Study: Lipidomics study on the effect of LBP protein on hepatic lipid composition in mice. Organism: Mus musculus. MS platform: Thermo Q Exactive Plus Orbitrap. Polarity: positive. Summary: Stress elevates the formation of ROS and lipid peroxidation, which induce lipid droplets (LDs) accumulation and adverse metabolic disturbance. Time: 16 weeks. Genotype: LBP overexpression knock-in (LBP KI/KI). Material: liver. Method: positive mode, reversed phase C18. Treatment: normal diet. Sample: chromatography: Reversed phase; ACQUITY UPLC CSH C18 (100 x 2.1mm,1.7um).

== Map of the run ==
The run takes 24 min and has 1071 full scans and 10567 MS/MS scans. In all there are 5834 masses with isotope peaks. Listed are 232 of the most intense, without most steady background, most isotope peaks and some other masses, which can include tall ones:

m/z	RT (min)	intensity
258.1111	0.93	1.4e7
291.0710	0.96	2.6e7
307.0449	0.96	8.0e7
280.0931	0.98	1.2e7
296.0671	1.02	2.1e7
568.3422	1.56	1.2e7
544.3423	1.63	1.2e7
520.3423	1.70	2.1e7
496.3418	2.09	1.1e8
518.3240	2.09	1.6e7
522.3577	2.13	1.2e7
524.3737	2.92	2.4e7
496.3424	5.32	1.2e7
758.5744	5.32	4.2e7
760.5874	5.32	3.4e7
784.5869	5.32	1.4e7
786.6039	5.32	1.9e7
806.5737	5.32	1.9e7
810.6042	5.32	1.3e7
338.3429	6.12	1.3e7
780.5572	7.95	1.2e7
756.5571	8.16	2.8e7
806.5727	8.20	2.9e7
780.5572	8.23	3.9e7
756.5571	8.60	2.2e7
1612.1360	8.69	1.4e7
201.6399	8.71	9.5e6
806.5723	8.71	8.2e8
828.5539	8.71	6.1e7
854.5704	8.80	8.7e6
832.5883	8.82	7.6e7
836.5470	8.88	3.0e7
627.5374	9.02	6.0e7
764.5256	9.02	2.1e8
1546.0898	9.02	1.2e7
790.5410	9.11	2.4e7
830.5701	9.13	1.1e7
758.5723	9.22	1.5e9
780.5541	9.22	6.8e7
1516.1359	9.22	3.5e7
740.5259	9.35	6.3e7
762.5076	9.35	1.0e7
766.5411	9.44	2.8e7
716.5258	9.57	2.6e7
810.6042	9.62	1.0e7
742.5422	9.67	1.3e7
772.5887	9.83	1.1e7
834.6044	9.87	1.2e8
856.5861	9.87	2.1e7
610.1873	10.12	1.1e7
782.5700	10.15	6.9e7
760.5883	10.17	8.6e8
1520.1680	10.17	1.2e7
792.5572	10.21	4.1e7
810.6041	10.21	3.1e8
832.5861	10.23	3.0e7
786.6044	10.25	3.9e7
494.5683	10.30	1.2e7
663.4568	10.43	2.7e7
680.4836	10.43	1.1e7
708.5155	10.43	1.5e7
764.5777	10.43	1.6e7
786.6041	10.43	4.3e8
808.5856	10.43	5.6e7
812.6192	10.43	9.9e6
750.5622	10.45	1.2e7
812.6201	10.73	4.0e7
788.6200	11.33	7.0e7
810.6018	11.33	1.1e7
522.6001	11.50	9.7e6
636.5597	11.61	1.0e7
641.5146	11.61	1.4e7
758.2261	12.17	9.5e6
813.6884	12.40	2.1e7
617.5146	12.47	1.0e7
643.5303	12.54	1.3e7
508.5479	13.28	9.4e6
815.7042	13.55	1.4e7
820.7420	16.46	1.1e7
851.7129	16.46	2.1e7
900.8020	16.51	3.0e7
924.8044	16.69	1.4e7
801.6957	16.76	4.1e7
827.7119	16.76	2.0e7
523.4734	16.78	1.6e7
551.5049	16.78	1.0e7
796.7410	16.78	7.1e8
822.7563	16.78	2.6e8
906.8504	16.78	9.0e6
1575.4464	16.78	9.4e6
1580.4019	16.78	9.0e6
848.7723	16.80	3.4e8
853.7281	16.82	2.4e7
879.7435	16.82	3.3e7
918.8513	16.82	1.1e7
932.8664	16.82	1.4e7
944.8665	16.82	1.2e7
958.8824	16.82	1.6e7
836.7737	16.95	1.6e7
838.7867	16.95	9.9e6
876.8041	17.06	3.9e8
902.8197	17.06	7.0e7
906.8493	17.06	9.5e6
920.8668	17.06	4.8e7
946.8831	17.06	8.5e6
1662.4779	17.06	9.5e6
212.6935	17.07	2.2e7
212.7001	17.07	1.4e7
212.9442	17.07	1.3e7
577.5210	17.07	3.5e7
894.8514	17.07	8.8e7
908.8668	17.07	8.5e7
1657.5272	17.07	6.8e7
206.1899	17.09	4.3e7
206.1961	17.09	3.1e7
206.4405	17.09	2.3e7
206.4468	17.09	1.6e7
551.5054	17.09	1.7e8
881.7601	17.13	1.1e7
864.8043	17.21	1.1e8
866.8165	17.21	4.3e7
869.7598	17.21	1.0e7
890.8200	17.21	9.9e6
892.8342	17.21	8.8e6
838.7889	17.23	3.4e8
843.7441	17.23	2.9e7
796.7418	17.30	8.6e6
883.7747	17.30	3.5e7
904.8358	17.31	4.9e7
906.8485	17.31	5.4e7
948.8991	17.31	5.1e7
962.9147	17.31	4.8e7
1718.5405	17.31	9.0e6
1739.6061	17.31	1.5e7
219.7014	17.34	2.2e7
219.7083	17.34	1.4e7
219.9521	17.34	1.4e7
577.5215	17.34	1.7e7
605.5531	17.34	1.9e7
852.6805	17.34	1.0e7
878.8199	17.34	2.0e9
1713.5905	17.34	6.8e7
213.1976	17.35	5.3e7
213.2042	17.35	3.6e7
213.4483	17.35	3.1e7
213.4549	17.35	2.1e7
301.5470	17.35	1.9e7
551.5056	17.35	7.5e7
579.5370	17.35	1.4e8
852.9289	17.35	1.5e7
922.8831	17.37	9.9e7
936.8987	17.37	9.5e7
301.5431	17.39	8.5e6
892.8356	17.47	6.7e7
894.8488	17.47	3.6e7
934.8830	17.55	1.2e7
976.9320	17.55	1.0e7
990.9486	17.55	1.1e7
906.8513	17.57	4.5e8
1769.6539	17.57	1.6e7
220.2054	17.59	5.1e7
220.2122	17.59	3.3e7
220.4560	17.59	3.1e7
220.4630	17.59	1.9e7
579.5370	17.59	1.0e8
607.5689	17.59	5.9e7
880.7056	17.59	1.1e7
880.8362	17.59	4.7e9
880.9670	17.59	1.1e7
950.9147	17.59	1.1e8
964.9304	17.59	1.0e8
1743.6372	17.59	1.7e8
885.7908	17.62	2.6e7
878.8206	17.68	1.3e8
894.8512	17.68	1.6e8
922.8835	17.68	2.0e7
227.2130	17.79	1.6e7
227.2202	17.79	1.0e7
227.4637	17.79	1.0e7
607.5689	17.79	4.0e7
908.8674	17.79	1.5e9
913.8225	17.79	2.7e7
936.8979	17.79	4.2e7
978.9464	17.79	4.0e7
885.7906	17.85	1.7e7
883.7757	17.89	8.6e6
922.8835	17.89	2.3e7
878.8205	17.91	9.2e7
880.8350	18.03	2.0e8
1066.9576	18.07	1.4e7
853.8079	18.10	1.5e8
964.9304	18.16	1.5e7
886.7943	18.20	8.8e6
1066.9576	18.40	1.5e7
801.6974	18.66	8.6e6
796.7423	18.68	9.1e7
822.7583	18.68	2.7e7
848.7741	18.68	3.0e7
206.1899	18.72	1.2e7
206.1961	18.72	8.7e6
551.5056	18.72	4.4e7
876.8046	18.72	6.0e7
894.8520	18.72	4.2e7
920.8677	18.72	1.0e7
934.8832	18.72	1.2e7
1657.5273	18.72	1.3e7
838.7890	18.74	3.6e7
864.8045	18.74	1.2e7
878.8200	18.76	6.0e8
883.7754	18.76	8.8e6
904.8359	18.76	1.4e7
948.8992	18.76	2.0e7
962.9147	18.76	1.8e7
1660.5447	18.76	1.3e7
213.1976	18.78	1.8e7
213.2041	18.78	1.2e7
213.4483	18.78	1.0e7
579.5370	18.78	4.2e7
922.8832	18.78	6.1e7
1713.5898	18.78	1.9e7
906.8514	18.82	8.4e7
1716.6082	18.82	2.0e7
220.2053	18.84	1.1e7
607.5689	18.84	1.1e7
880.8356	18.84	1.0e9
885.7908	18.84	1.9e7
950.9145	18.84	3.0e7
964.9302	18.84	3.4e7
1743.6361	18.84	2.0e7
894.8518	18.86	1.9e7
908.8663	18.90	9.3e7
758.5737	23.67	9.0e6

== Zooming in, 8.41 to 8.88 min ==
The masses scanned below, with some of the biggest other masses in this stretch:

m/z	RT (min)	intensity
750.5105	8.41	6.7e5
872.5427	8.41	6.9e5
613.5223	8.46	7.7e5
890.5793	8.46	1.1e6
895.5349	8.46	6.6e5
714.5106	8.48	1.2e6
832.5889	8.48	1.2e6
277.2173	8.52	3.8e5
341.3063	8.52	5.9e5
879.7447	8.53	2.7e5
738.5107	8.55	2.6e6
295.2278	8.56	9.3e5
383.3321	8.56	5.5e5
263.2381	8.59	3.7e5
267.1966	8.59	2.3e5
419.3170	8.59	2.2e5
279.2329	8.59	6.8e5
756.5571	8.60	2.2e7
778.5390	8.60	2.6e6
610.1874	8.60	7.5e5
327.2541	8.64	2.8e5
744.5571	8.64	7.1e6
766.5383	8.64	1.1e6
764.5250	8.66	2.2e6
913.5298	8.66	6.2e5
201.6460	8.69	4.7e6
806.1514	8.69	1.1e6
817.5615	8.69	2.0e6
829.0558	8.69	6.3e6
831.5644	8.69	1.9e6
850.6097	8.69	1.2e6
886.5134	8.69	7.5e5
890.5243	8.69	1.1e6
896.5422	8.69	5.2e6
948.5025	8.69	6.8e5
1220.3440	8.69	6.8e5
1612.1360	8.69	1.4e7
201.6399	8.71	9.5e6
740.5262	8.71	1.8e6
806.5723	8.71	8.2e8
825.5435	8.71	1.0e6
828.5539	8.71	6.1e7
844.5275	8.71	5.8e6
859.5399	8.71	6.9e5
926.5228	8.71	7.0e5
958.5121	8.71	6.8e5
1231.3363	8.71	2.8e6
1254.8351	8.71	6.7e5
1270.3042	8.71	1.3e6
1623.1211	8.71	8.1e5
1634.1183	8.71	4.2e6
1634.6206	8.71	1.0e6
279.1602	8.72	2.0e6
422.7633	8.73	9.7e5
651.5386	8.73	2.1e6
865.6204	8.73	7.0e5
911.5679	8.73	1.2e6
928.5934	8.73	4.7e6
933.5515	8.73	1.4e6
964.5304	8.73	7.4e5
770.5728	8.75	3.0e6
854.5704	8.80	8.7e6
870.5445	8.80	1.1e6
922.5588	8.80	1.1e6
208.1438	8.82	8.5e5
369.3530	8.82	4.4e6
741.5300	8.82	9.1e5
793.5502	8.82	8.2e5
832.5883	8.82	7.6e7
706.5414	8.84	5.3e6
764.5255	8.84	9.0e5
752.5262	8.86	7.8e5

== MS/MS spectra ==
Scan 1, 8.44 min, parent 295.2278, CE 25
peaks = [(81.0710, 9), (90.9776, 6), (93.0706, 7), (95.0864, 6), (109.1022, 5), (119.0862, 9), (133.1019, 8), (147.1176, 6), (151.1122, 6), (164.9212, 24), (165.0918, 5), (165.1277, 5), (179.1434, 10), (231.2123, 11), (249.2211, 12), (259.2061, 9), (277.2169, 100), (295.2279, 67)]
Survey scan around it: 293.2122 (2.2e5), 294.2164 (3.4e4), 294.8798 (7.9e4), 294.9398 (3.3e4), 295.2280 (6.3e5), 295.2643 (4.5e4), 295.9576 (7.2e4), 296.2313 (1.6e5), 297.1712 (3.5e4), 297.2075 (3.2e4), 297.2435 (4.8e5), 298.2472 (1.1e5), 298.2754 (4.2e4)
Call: The ion is C18H31O3+.

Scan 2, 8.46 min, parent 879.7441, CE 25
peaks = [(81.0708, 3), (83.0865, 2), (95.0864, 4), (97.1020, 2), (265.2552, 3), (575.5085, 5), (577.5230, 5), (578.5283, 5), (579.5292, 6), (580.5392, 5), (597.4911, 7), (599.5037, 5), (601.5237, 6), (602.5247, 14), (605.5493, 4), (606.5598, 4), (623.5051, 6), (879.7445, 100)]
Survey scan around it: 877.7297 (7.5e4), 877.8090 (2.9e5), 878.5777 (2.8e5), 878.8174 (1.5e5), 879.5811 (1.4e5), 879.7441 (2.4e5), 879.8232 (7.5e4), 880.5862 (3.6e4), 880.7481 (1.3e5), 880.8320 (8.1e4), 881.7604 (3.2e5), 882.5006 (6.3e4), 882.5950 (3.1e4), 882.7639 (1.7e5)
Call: The ion is C55H100NaO6+. A better scan would help confirm this.
Peak formulas, by exact mass: 81.0708: C6H9+; 83.0865: C6H11+; 95.0864: C7H11+; 97.1020: C7H13+; 265.2552: C18H33O+; 575.5085: C37H67O4+; 623.5051: C39H68NaO4+; 879.7445: C55H100NaO6+ precursor

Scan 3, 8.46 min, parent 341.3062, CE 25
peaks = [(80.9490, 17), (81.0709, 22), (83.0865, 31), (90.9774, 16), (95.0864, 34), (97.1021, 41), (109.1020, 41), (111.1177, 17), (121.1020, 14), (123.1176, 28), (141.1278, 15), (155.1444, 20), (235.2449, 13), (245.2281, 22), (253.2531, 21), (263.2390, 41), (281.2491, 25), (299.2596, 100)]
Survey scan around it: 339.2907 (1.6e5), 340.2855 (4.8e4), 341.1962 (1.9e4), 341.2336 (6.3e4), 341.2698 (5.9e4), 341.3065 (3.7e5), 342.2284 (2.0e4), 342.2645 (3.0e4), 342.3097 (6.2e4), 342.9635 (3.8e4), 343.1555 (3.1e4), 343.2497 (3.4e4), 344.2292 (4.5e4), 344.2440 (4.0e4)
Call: Ion C21H41O3+, likely [M+H]+ of C21H40O3; structure open.
Peak formulas, by exact mass: 81.0709: C6H9+; 83.0865: C6H11+; 95.0864: C7H11+; 97.1021: C7H13+; 109.1020: C8H13+; 111.1177: C8H15+; 121.1020: C9H13+; 123.1176: C9H15+; 141.1278: C9H17O+; 155.1444: C10H19O+ (loss of C11H22O2); 235.2449: C17H31+ (loss of C4H10O3); 245.2281: C18H29+; 263.2390: C18H31O+; 281.2491: C18H33O2+ (loss of C3H8O); 299.2596: C18H35O3+ (loss of C3H6)

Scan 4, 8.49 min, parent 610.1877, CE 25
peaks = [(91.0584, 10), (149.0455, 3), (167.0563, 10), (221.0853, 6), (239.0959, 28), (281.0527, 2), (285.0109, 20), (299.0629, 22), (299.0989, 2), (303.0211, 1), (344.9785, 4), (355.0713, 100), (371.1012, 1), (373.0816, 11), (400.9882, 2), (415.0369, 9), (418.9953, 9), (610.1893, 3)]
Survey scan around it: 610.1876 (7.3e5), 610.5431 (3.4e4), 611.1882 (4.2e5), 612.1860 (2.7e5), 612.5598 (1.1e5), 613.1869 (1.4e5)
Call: Likely siloxane background ion.

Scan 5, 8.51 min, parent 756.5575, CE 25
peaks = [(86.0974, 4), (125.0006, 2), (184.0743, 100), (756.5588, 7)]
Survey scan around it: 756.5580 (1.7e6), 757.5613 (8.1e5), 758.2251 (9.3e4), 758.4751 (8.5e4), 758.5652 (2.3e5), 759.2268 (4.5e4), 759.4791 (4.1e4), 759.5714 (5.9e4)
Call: Ion C42H79NO8P+, likely [M+H]+ of C42H78NO8P; structure open. Class: Glycerophospholipids.
Peak formulas, by exact mass: 86.0974: C5H12N+; 184.0743: C5H15NO4P+; 756.5588: C42H79NO8P+ precursor

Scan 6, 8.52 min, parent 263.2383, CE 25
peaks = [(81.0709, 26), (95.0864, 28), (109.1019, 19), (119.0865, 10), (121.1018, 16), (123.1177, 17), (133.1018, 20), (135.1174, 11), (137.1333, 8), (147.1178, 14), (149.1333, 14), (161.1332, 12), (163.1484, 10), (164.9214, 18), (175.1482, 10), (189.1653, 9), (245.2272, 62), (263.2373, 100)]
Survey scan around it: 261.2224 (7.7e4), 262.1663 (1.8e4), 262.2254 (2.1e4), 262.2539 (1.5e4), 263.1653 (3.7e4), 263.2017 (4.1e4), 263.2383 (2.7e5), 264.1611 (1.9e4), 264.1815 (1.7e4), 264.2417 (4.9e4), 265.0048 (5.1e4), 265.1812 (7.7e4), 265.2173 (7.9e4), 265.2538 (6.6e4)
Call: By mass alone: 161.1332 C12H17+, 149.1333 C11H17+, 147.1178 C11H15+, 137.1333 C10H17+, 133.1018 C10H13+, 123.1177 C9H15+, 121.1018 C9H13+, 119.0865 C9H11+, 109.1019 C8H13+, 95.0864 C7H11+, 81.0709 C6H9+. Formula: undetermined. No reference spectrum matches.

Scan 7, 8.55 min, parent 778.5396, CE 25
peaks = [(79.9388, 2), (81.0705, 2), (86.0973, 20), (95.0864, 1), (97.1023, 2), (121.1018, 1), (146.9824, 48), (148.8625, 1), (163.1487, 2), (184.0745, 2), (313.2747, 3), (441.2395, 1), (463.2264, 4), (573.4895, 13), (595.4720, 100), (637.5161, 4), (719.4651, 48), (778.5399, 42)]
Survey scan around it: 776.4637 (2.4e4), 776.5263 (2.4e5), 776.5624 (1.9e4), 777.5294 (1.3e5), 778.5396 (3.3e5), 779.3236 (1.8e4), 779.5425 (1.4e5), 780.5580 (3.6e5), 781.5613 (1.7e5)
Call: Elutes with scan 5, and together they fit one molecule, C42H78NO8P, as [M+H]+ there and [M+Na]+ here. The ion is then C42H78NNaO8P+.

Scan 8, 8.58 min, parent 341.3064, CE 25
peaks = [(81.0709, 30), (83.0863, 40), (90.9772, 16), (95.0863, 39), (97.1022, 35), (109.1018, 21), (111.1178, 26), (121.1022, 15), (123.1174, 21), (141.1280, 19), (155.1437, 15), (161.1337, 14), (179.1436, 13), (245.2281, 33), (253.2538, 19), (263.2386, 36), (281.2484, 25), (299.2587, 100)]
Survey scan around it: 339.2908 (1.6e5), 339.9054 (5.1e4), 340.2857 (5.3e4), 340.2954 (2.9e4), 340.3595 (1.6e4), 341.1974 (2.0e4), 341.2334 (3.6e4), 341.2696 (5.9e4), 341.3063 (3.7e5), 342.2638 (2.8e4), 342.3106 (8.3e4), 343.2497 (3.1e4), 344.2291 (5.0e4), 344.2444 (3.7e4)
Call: Ion C21H41O3+, likely [M+H]+ of C21H40O3; structure open.
Peak formulas, by exact mass: 81.0709: C6H9+; 83.0863: C6H11+; 95.0863: C7H11+; 97.1022: C7H13+; 109.1018: C8H13+; 111.1178: C8H15+; 121.1022: C9H13+; 123.1174: C9H15+; 141.1280: C9H17O+; 155.1437: C10H19O+ (loss of C11H22O2); 161.1337: C12H17+; 179.1436: C12H19O+; 245.2281: C18H29+; 253.2538: C17H33O+ (loss of C4H8O2); 263.2386: C18H31O+

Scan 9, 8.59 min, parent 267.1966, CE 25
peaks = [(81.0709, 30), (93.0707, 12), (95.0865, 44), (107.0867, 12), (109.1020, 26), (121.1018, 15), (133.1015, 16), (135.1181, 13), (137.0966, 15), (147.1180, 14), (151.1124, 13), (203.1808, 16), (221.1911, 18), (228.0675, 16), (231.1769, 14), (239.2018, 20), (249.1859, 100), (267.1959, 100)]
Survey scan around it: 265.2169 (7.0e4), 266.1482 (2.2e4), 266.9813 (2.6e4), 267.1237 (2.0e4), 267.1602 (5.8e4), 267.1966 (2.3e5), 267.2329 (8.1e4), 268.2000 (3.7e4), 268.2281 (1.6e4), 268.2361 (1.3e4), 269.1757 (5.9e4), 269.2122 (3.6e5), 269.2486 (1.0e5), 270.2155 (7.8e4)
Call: Neutral losses: H2O to 249.1859, CO to 239.2018, CH2O2 to 221.1911, CH2O2 + H2O to 203.1808. By mass alone: 147.1180 C11H15+, 135.1181 C10H15+, 121.1018 C9H13+, 109.1020 C8H13+, 107.0867 C8H11+, 95.0865 C7H11+, 93.0707 C7H9+, 81.0709 C6H9+. Formula: undetermined. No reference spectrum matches.

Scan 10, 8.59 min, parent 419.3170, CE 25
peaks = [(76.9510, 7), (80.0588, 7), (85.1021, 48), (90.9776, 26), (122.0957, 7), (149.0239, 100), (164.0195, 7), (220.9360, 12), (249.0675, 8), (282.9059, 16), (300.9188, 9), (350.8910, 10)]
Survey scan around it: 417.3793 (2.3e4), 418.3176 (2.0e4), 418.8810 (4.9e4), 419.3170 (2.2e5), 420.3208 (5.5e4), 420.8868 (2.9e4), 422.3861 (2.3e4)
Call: Likely Diisononyl phthalate, CC(C)CCCCCCOC(=O)c1ccccc1C(=O)OCCCCCCC(C)C or a close isomer (C26H42O4, [M+H]+). Class: Benzene and substituted derivatives. A better scan would help confirm this.
Ranked candidates for C26H42O4 [M+H]+: Diisononyl phthalate, CC(C)CCCCCCOC(=O)c1ccccc1C(=O)OCCCCCCC(C)C, p=0.31; bis(4,5-dimethylheptyl) benzene-1,2-dicarboxylate, CCC(C)C(C)CCCOC(=O)c1ccccc1C(=O)OCCCC(C)C(C)CC, p=0.06; Dinonyl phthalate, CCCCCCCCCOC(=O)c1ccccc1C(=O)OCCCCCCCCC, p=0.05; bis(4,5,5-trimethylhexyl) benzene-1,2-dicarboxylate, CC(CCCOC(=O)c1ccccc1C(=O)OCCCC(C)C(C)(C)C)C(C)(C)C, p=0.04; Octyl decyl phthalate, CCCCCCCCCCOC(=O)c1ccccc1C(=O)OCCCCCCCC, p=0.03; none of these, p=0.51
Peak formulas, by exact mass: 85.1021: C6H13+; 149.0239: C8H5O3+

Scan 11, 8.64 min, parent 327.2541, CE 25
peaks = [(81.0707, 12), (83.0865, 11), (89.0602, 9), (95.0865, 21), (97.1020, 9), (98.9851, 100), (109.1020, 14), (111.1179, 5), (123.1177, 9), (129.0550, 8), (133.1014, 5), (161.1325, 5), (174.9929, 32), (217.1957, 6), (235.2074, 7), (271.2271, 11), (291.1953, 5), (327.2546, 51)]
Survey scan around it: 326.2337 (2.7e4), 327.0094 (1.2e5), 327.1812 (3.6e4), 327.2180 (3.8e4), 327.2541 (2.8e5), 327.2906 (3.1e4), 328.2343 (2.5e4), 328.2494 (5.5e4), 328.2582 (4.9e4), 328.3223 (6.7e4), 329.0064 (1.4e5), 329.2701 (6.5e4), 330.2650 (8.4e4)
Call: The ion is C19H35O4+. A better scan would help confirm this.

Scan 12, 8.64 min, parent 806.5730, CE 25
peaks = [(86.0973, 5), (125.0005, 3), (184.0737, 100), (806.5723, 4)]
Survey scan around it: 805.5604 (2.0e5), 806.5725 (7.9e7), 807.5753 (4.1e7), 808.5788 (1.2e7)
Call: The ion is C46H81NO8P+. Class: Glycerophospholipids.
Peak formulas, by exact mass: 86.0973: C5H12N+; 806.5723: C46H81NO8P+ precursor

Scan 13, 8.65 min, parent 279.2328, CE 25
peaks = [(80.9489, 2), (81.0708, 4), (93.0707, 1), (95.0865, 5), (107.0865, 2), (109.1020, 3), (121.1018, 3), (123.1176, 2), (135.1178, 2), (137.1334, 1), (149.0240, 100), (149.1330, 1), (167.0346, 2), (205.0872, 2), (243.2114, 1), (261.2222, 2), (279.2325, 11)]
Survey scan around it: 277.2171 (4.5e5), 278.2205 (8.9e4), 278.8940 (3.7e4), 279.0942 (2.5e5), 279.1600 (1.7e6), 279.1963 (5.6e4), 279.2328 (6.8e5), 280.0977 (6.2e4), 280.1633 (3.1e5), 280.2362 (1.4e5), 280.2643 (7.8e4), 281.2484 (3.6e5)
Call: The ion is C18H31O2+. Some main peaks are unassigned, so the spectrum may be mixed. The spectrum may be mixed.

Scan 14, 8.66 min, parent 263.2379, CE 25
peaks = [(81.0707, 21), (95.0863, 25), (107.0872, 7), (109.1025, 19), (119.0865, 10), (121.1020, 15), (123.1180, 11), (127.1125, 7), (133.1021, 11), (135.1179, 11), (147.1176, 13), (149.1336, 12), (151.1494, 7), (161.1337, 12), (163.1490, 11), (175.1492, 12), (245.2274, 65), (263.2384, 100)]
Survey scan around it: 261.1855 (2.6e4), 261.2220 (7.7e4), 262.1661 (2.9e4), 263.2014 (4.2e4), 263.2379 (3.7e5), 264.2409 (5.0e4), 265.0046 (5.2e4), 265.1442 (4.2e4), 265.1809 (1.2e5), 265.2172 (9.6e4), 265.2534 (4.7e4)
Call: The ion is C18H31O+. Class: Fatty Acyls.
Peak formulas, by exact mass: 81.0707: C6H9+ (loss of C12H22O); 95.0863: C7H11+ (loss of C11H20O); 107.0872: C8H11+ (loss of C10H20O); 109.1025: C8H13+ (loss of C10H18O); 119.0865: C9H11+ (loss of C9H20O); 121.1020: C9H13+ (loss of C9H18O); 123.1180: C9H15+ (loss of C9H16O); 127.1125: C8H15O+ (loss of C10H16); 133.1021: C10H13+ (loss of C8H18O); 135.1179: C10H15+ (loss of C8H16O); 147.1176: C11H15+ (loss of C7H16O); 149.1336: C11H17+ (loss of C7H14O); 151.1494: C11H19+ (loss of C7H12O); 161.1337: C12H17+ (loss of C6H14O); 163.1490: C12H19+ (loss of C6H12O); 175.1492: C13H19+ (loss of C5H12O); 263.2384: C18H31O+ precursor

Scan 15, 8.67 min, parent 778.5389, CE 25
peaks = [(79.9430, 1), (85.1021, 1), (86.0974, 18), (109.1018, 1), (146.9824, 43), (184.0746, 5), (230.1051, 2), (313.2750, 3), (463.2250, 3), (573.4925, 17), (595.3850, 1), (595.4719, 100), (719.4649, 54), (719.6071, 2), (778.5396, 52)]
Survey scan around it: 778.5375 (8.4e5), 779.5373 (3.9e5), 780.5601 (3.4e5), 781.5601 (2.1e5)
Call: Appears at about the same time as scan 5, and together they fit one molecule, C42H78NO8P, as [M+H]+ there and [M+Na]+ here. So this ion is probably C42H78NNaO8P+.

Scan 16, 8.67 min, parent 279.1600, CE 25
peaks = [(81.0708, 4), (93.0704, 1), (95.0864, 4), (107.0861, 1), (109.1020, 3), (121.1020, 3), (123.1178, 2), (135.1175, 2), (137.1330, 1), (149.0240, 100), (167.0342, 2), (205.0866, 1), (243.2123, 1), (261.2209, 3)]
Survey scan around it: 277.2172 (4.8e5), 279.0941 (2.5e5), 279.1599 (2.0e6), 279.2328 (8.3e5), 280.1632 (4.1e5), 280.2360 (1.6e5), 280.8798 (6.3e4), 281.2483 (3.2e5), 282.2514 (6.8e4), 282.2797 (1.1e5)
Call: Ion C16H23O4+, likely [M+H]+ of C16H22O4; structure open. Class: Benzene and substituted derivatives.
Peak formulas, by exact mass: 81.0708: C6H9+ (loss of C10H14O4); 95.0864: C7H11+ (loss of C9H12O4); 149.0240: C8H5O3+ (loss of C8H18O)

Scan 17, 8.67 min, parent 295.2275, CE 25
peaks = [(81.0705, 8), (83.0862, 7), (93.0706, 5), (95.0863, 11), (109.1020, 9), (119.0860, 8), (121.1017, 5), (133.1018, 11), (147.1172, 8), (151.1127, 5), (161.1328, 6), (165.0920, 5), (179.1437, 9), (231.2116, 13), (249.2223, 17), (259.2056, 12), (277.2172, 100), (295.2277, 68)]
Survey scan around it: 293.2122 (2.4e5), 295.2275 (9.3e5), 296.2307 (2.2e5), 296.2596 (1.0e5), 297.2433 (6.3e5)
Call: Ion C18H31O3+, likely [M+H]+ of C18H30O3; structure open.

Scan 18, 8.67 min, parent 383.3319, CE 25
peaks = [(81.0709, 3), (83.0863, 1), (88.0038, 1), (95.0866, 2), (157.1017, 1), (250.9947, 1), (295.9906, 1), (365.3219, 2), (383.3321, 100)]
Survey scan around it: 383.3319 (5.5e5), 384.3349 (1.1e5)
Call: Ion C27H43O+, likely [M+H]+ of C27H42O; structure open. Class: Steroids and steroid derivatives.
Ranked candidates: 3,5-cholestadien-7-one, CC(C)CCCC(C)C1CCC2C3C(=O)C=C4C=CCCC4(C)C3CCC12C as [M+H]+, p=0.38; CC(C)CCCC(C)C1CCC2C3C(C=O)=C4C=CCCC4(C)C3CCC12C as [M+H]+, p=0.08; 7-Oxocholesterol, CC(C)CCCC(C)C1CCC2C3C(=O)C=C4CC(O)CCC4(C)C3CCC12C as [M+H-H2O]+, p=0.06; none of these, p=0.48
Peak formulas, by exact mass: 81.0709: C6H9+; 83.0863: C6H11+; 95.0866: C7H11+; 157.1017: C12H13+; 383.3321: C27H43O+ precursor

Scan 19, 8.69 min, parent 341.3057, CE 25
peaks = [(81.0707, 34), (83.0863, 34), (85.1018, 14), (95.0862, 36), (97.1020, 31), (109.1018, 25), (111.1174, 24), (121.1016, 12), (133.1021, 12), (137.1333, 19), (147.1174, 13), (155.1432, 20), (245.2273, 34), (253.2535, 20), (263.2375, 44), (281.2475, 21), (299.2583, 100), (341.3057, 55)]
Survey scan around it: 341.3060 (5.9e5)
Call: By mass alone: 137.1333 C10H17+, 133.1021 C10H13+, 111.1174 C8H15+, 109.1018 C8H13+, 97.1020 C7H13+, 95.0862 C7H11+, 85.1018 C6H13+, 83.0863 C6H11+, 81.0707 C6H9+. Formula: undetermined. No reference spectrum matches.

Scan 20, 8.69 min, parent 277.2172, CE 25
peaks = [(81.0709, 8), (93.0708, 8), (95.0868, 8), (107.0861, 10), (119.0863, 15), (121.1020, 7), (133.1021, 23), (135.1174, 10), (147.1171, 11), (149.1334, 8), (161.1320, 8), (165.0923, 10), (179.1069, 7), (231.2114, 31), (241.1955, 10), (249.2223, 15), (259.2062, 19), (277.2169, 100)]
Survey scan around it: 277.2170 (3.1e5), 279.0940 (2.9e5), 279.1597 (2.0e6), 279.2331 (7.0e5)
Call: Neutral losses: CO to 249.2223, CH2O2 to 231.2114. By mass alone: 149.1334 C11H17+, 135.1174 C10H15+, 133.1021 C10H13+, 121.1020 C9H13+, 119.0863 C9H11+, 107.0861 C8H11+, 95.0868 C7H11+, 93.0708 C7H9+, 81.0709 C6H9+. Formula: undetermined. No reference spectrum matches.

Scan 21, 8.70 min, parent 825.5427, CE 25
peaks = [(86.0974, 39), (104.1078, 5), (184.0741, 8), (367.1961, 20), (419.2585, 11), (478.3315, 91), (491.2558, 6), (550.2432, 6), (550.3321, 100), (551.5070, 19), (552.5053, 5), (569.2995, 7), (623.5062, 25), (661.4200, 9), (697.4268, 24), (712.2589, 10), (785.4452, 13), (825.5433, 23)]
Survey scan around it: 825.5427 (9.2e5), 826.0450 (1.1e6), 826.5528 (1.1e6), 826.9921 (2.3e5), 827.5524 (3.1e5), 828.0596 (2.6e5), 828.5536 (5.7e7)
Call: By mass alone: 104.1078 C5H14NO+, 86.0974 C5H12N+. Formula: undetermined. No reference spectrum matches.

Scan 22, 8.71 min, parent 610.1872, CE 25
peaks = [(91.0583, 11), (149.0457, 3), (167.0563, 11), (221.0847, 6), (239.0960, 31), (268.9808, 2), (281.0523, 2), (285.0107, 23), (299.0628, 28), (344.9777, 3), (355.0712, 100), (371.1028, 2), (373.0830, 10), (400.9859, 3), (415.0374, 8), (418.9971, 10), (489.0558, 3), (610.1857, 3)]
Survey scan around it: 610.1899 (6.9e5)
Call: Likely siloxane background ion.

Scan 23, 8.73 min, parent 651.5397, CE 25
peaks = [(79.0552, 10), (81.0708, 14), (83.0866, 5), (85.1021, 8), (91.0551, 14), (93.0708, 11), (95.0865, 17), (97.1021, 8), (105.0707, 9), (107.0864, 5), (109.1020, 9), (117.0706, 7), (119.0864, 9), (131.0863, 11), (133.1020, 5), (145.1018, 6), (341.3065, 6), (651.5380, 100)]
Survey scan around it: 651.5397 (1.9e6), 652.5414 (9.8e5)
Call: Ion C43H71O4+, likely [M+H-H2O]+ of C43H72O5; structure open. Class: Glycerolipids.
Peak formulas, by exact mass: 79.0552: C6H7+; 81.0708: C6H9+; 83.0866: C6H11+; 85.1021: C6H13+; 91.0551: C7H7+; 93.0708: C7H9+; 95.0865: C7H11+; 97.1021: C7H13+; 105.0707: C8H9+; 107.0864: C8H11+; 109.1020: C8H13+; 117.0706: C9H9+; 119.0864: C9H11+; 131.0863: C10H11+; 133.1020: C10H13+; 145.1018: C11H13+; 651.5380: C43H71O4+ precursor

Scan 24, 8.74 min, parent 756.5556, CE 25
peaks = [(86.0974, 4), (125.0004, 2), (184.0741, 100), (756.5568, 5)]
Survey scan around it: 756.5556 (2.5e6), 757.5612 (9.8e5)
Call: Ion C42H79NO8P+, likely [M+H]+ of C42H78NO8P; structure open. Class: Glycerophospholipids.
Peak formulas, by exact mass: 86.0974: C5H12N+; 184.0741: C5H15NO4P+; 756.5568: C42H79NO8P+ precursor

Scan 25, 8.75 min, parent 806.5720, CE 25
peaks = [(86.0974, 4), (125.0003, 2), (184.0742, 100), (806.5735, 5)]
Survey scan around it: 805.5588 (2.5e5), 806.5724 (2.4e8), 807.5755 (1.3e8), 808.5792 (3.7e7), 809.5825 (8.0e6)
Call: [M+H]+ of PC 38:6, C46H80NO8P.
Peak formulas, by exact mass: 86.0974: C5H12N+; 184.0742: C5H15NO4P+; 806.5735: C46H81NO8P+ precursor

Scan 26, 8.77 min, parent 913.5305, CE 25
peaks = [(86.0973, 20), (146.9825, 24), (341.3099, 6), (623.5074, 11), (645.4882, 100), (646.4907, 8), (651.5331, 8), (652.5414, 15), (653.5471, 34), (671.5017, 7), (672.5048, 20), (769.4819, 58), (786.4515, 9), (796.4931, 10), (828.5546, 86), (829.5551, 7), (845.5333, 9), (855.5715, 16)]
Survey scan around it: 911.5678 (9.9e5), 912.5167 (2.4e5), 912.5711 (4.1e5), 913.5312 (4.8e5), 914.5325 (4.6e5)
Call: By mass alone: 86.0973 C5H12N+. Commonly read as 86.0973 (leucine or isoleucine immonium), though other structures fit. Formula: undetermined. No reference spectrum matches.

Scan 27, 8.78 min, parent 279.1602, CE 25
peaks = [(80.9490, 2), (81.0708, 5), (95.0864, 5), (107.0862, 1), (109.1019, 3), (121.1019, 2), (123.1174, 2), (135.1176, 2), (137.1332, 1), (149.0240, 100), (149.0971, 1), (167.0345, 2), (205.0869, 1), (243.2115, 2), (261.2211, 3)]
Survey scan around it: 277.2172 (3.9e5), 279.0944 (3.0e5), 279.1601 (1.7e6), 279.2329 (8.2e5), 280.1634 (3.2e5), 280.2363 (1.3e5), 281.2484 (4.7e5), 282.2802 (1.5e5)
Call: Ion C16H23O4+, likely [M+H]+ of C16H22O4; structure open.
Peak formulas, by exact mass: 81.0708: C6H9+ (loss of C10H14O4); 95.0864: C7H11+ (loss of C9H12O4); 149.0240: C8H5O3+ (loss of C8H18O)

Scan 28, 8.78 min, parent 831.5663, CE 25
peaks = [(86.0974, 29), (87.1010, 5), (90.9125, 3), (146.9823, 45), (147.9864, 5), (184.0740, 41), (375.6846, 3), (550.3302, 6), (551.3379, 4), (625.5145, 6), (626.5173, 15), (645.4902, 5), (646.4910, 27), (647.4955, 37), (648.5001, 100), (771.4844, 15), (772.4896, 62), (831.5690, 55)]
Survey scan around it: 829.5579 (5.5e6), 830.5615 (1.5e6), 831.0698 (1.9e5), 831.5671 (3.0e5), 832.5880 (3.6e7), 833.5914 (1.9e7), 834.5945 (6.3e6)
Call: Ion formula probably C45H81N2NaO8P+. Another ion of the same compound would help confirm this.
Peak formulas, by exact mass: 86.0974: C5H12N+; 550.3302: C28H50NNaO6P+; 831.5690: C45H81N2NaO8P+ precursor

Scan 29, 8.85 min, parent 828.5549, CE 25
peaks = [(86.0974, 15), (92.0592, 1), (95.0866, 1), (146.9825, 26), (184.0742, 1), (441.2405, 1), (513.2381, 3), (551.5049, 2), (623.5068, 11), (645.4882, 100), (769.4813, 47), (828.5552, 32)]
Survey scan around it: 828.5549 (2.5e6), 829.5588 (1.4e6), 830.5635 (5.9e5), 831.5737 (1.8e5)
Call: Comes out with scan 25, and together they fit one molecule, C46H80NO8P, as [M+H]+ there and [M+Na]+ here. The ion is then C46H80NNaO8P+.
Peak formulas, by exact mass: 86.0974: C5H12N+; 146.9825: C2H5NaO4P+; 645.4882: C34H71NaO7P+ (loss of C12H9NO); 828.5552: C46H80NNaO8P+ precursor

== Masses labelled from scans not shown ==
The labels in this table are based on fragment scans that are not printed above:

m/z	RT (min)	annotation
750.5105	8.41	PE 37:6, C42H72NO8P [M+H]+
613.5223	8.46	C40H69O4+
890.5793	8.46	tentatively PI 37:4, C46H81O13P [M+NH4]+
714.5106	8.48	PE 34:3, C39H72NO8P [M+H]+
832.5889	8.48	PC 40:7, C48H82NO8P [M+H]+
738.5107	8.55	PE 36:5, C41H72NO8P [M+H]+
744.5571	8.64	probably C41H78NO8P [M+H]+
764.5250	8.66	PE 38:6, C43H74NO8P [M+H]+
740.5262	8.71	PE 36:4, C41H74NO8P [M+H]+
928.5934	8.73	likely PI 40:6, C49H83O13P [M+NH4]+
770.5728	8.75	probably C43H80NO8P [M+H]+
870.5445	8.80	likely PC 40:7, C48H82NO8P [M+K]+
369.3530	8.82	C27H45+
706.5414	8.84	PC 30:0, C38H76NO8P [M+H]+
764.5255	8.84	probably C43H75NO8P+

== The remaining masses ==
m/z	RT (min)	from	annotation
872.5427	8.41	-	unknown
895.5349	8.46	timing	probably [M+Na]+ of the molecule that gives 890.5793 (tentatively PI 37:4)
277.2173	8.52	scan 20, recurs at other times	unknown (perhaps background, or a peak's tail)
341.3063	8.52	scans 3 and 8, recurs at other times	probably C21H40O3 [M+H]+ (perhaps background, or a peak's tail)
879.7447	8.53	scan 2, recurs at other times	probably C55H100NaO6+ (perhaps background, or a peak's tail)
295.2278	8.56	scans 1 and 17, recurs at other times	probably C18H30O3 [M+H]+ (perhaps background, or a peak's tail)
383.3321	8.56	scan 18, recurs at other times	probably C27H42O [M+H]+ (perhaps background, or a peak's tail)
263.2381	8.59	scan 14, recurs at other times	C18H31O+ (perhaps background, or a peak's tail)
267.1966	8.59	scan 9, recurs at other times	unknown (perhaps background, or a peak's tail)
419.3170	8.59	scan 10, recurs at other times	likely Diisononyl phthalate or an isomer, C26H42O4 [M+H]+, usually a lab contaminant (perhaps background, or a peak's tail)
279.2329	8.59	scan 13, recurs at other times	probably C18H31O2+ (the spectrum may be mixed) (perhaps background, or a peak's tail)
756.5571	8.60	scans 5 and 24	probably C42H78NO8P [M+H]+
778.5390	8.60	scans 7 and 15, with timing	probably [M+Na]+ of the molecule that gives 756.5571 (C42H78NO8P)
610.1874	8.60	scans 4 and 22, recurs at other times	probably a siloxane background ion (perhaps background, or a peak's tail)
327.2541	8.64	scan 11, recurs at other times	probably C19H35O4+ (perhaps background, or a peak's tail)
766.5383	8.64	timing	probably [M+Na]+ of the molecule that gives 744.5571 (C41H78NO8P)
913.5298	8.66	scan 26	unknown
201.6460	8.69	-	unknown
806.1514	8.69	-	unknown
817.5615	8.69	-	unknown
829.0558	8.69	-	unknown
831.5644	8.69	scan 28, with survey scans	probably an isotope peak of 828.5539, and not the ion that its scan alone suggests
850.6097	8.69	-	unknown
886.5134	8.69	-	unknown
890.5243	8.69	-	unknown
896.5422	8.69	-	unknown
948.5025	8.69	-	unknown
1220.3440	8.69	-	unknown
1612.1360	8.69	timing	probably [2M+H]+ of the molecule that gives 806.5723 (PC 38:6)
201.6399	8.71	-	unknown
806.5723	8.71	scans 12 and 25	PC 38:6, C46H80NO8P [M+H]+
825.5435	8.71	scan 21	unknown
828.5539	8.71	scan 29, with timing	probably [M+Na]+ of the molecule that gives 806.5723 (PC 38:6)
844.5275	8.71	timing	probably [M+K]+ of the molecule that gives 806.5723 (PC 38:6)
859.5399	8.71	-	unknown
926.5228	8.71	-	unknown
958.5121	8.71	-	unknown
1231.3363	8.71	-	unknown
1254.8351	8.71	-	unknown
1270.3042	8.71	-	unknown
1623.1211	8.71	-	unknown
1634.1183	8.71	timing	probably [2M+Na]+ of the molecule that gives 806.5723 (PC 38:6)
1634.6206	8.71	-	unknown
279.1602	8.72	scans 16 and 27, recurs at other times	probably C16H22O4 [M+H]+ (perhaps background, or a peak's tail)
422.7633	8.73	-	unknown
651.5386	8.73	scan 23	probably C43H72O5 [M+H-H2O]+
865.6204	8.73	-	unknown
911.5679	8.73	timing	probably [M+H]+ of the molecule that gives 928.5934 (likely PI 40:6)
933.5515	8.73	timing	probably [M+Na]+ of the molecule that gives 928.5934 (likely PI 40:6)
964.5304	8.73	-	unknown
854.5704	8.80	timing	probably [M+Na]+ of the molecule that gives 870.5445 (likely PC 40:7)
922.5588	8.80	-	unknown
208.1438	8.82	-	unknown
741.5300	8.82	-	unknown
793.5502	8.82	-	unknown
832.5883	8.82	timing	probably [M+H]+ of the molecule that gives 870.5445 (likely PC 40:7)
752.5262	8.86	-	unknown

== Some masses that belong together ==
- At 8.46 min, 2 masses probably come from one molecule, tentatively PI 37:4 (C46H81O13P): 890.5793 [M+NH4]+ and 895.5349 [M+Na]+.
- At 8.60 min, 2 masses probably come from one molecule, C42H78NO8P: 756.5571 [M+H]+ and 778.5390 [M+Na]+.
- At 8.64 min, 2 masses probably come from one molecule, C41H78NO8P: 744.5571 [M+H]+ and 766.5383 [M+Na]+.
- At 8.71 min, 5 masses probably come from one molecule, PC 38:6 (C46H80NO8P): 806.5723 [M+H]+, 828.5539 [M+Na]+, 844.5275 [M+K]+, 1612.1360 [2M+H]+ and 1634.1183 [2M+Na]+.
- At 8.73 min, 3 masses probably come from one molecule, likely PI 40:6 (C49H83O13P): 928.5934 [M+NH4]+, 911.5679 [M+H]+ and 933.5515 [M+Na]+.
- At 8.80 min, 3 masses probably come from one molecule, likely PC 40:7 (C48H82NO8P): 870.5445 [M+K]+, 832.5883 [M+H]+ and 854.5704 [M+Na]+.